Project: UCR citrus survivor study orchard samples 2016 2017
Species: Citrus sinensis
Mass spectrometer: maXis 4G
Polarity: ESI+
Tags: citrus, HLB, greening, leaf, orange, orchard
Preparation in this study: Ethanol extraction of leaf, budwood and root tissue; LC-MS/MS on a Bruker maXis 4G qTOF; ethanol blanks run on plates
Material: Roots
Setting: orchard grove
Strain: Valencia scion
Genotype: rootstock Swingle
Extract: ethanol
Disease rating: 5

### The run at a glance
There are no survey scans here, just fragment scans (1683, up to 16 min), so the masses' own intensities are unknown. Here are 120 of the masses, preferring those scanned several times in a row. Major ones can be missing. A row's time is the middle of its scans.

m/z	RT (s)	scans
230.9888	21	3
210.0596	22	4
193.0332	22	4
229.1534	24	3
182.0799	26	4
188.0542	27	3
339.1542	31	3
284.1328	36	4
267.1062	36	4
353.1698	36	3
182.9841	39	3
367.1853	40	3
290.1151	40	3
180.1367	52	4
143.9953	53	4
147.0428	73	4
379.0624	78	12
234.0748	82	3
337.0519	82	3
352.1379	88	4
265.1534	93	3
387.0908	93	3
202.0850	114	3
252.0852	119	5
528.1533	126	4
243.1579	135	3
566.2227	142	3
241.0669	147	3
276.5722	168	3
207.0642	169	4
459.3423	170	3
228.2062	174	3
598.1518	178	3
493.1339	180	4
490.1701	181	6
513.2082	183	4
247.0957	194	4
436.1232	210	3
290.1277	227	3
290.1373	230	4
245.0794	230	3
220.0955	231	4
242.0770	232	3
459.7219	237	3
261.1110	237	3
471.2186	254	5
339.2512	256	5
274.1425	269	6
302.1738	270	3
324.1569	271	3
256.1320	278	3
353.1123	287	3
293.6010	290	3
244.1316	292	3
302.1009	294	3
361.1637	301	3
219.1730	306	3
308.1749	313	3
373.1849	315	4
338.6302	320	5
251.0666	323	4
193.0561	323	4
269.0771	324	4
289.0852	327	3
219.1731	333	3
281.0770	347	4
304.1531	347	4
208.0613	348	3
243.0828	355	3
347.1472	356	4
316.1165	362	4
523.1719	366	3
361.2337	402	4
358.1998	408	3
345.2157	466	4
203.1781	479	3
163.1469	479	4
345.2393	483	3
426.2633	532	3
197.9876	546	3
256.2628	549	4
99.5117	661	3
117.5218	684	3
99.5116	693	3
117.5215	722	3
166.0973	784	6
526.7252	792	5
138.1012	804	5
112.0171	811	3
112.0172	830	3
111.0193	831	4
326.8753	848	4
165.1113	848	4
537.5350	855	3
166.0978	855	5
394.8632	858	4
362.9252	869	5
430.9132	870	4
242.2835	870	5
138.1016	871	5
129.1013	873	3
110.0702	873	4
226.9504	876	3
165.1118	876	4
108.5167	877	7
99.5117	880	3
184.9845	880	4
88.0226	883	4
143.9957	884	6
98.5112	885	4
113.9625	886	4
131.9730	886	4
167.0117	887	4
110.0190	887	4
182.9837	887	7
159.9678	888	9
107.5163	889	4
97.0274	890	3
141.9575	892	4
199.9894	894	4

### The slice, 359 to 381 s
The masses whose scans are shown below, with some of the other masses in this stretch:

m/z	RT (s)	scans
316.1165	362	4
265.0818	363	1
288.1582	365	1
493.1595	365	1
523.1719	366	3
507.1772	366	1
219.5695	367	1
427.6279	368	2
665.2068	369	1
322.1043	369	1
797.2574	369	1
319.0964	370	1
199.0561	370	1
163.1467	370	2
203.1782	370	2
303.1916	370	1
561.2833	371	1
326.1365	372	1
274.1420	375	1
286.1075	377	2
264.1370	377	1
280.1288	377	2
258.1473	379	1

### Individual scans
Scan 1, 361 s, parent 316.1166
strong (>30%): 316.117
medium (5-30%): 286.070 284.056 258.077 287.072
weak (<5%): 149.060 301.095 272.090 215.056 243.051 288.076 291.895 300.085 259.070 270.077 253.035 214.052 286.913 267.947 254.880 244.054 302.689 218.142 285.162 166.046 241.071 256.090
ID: Best ion formula, uncertain: C17H18NO5+. This scan alone may not settle the call.
Assigned peaks: m/z 149.060 C9H9O2+; m/z 272.090 C15H14NO4+ (loss of C2H4O); m/z 286.070 C15H12NO5+ (loss of C2H6); m/z 316.117 C17H18NO5+ (precursor)

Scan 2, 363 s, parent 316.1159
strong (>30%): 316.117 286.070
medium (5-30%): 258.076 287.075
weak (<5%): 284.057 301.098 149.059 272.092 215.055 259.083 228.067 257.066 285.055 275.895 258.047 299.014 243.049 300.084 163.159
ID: Ion C17H18NO5+, likely [M+H]+ of C17H17NO5; structure open. Class: Quinolines and derivatives.
Assigned peaks: m/z 149.059 C9H9O2+; m/z 258.076 C14H12NO4+ (loss of C3H6O); m/z 286.070 C15H12NO5+ (loss of C2H6); m/z 316.117 C17H18NO5+ (precursor)

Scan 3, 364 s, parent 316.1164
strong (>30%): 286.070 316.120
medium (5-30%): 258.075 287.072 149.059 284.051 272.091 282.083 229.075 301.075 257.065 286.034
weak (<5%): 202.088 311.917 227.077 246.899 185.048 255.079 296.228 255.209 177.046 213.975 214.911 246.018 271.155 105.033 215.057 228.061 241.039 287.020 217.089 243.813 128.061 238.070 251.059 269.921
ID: Tentative formulas, best first: C17H18NO5+ 0.54. If right, neutral C17H17NO5, [M+H]+. If C17H18NO5+: assigned ions: 286.070 C15H12NO5+, 272.091 C15H14NO4+, 258.075 C14H12NO4+, 149.059 C9H9O2+.

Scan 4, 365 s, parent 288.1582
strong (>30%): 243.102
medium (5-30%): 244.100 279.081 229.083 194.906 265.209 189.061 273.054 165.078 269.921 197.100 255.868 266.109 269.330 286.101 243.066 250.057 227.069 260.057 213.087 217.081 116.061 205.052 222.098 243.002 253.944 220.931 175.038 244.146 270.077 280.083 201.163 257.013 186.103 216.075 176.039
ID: Best ion formula, uncertain: C17H22NO3+. Some main peaks are unassigned, so the spectrum may be mixed.

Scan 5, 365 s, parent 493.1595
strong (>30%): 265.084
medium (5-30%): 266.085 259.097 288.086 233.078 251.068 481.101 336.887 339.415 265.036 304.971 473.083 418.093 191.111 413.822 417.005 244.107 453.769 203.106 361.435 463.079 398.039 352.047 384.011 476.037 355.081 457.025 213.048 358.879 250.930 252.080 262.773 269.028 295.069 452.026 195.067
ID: Best ion formula, uncertain: C29H26NaO6+. This scan alone may not settle the call.
Assigned peaks: m/z 203.106 C13H15O2+; m/z 251.068 C16H11O3+; m/z 295.069 C19H12NaO2+

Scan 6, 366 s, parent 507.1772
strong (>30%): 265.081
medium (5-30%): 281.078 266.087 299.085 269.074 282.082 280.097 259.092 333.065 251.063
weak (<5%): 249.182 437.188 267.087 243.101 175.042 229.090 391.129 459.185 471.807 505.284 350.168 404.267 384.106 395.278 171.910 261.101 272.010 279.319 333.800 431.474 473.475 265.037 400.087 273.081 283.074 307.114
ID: Best ion formula, uncertain: C30H28NaO6+. This scan alone may not settle the call.
Assigned peaks: m/z 259.092 C13H16NaO4+; m/z 269.074 C14H14NaO4+; m/z 299.085 C15H16NaO5+

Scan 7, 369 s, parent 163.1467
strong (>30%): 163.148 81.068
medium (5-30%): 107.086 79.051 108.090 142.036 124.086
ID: Ion formula C12H19+; adduct and structure open. This scan alone may not settle the call.

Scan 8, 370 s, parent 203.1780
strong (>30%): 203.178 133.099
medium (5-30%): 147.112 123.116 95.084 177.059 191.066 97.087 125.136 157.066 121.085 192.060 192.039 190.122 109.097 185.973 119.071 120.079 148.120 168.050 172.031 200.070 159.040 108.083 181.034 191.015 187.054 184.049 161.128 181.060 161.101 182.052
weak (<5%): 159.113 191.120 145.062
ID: Ion formula C15H23+; adduct and structure open. This scan alone may not settle the call.

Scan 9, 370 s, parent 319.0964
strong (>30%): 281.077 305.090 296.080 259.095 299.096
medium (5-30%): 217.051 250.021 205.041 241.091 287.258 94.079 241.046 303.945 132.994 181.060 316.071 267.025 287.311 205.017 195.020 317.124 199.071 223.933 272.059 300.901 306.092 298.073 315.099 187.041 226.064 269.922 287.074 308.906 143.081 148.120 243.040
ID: Best ion formula, uncertain: C20H15O4+. Some main peaks are unassigned, so the spectrum may be mixed.

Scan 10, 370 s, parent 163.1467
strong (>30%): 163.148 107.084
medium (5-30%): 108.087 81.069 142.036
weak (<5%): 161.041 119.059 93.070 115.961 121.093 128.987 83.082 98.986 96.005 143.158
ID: Ion formula C12H19+; adduct and structure open. This scan alone may not settle the call.
Assigned peaks: m/z 81.069 C6H9+ (loss of C6H10); m/z 93.070 C7H9+ (loss of C5H10); m/z 107.084 C8H11+ (loss of C4H8); m/z 163.148 C12H19+ (precursor)

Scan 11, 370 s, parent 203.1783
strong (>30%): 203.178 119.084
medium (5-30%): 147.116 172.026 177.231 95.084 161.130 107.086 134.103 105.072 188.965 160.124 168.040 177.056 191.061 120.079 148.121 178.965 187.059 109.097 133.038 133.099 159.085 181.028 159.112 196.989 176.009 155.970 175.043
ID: Neutral losses: C3H6 to 161.130, C4H8 to 147.116. By mass alone: 147.116 C11H15+, 119.084 C9H11+.

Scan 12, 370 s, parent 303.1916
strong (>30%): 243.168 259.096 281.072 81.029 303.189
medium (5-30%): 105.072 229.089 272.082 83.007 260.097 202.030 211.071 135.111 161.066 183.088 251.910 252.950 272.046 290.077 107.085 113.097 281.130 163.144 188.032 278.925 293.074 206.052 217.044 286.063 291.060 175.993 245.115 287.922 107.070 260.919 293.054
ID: Best ion formula, uncertain: C17H28NaO3+. This scan alone may not settle the call. Some main peaks are unassigned, so the spectrum may be mixed.

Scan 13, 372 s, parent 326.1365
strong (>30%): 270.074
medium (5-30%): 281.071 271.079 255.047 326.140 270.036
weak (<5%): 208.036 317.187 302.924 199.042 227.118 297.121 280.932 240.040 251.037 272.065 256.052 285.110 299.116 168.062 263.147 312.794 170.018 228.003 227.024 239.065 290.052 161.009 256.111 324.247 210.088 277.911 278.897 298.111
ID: Best ion formula, uncertain: C19H20NO4+. This scan alone may not settle the call.
Assigned peaks: m/z 270.074 C15H12NO4+ (loss of C4H8)
Candidates for C19H19NO4 [M+H]+, with the chance of each: Glycocitrine-I, CC(C)=CCc1c(O)cc(O)c2c(=O)c3cccc(O)c3n(C)c12 10%; Junosine, CC(C)=CCc1c(O)cc2c(c1O)c(=O)c1cccc(O)c1n2C 9%; Buxifoliadine C, COc1cc2[nH]c3c(O)cccc3c(=O)c2c(O)c1CC=C(C)C 8%; other 73%

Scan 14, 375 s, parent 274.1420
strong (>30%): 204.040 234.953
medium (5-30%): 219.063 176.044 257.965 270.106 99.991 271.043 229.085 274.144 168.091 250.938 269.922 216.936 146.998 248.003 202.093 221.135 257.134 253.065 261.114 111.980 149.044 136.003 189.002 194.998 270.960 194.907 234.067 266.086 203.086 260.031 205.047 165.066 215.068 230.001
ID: Best ion formula, uncertain: C16H20NO3+. This scan alone may not settle the call. Some main peaks are unassigned, so the spectrum may be mixed.

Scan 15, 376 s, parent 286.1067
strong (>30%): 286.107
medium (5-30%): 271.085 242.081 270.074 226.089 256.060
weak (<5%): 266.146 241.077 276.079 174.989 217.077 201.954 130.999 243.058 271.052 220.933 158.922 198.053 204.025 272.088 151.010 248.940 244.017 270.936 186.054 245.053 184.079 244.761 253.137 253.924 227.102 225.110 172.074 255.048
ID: Ion C16H16NO4+, likely [M+H]+ of C16H15NO4; structure open.

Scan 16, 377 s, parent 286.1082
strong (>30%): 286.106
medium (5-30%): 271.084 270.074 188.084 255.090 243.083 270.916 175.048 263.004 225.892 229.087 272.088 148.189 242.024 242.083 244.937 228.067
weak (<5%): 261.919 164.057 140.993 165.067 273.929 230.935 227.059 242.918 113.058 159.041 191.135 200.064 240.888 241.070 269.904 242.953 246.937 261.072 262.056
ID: Best ion formula, uncertain: C16H16NO4+.

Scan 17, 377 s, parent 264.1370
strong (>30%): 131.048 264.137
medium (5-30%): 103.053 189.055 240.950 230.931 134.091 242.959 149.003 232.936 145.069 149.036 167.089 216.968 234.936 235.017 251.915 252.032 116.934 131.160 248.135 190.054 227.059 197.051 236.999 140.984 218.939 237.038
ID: Ion C18H18NO+, likely [M+H]+ of C18H17NO; structure open. This scan alone may not settle the call.
Assigned peaks: m/z 103.053 C8H7+; m/z 131.048 C9H7O+; m/z 264.137 C18H18NO+ (precursor)
Candidates for C18H17NO [M+H]+, with the chance of each: N-methyl-3-phenyl-N-[(Z)-2-phenylethenyl]prop-2-enamide, CN(C=Cc1ccccc1)C(=O)C=Cc1ccccc1 44%; other 56%

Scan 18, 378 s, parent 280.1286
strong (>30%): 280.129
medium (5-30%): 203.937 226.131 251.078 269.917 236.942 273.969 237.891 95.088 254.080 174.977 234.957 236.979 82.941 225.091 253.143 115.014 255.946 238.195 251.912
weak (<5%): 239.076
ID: Ion formula C16H19NNaO2+; adduct and structure open. Another ion of the same compound would help confirm this.

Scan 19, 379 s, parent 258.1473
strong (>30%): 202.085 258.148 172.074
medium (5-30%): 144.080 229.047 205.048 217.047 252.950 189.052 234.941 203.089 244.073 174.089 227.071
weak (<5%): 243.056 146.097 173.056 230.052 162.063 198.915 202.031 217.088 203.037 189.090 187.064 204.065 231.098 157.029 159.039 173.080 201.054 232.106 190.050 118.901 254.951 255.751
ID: Best ion formula, uncertain: C16H20NO2+. This scan alone may not settle the call.
Assigned peaks: m/z 144.080 C10H10N+; m/z 172.074 C11H10NO+ (loss of C5H10O); m/z 174.089 C11H12NO+ (loss of C5H8O); m/z 202.085 C12H12NO2+ (loss of C4H8); m/z 258.148 C16H20NO2+ (precursor)

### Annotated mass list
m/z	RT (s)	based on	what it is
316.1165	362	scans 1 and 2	probably C17H17NO5 [M+H]+
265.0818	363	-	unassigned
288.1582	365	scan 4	tentatively C17H22NO3+ (the spectrum may be mixed)
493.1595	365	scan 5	tentatively C29H26NaO6+
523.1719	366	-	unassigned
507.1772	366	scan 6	tentatively C30H28NaO6+
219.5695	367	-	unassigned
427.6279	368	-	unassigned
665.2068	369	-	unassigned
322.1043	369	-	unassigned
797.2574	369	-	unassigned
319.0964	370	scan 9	tentatively C20H15O4+ (the spectrum may be mixed)
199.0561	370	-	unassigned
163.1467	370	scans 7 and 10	probably C12H19+
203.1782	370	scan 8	probably C15H23+
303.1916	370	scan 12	tentatively C17H28NaO3+ (the spectrum may be mixed)
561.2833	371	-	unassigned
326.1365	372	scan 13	tentatively C19H20NO4+
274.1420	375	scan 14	tentatively C16H20NO3+ (the spectrum may be mixed)
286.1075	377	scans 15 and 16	probably C16H15NO4 [M+H]+
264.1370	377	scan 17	probably C18H17NO [M+H]+
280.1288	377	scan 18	probably C16H19NNaO2+
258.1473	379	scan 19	tentatively C16H20NO2+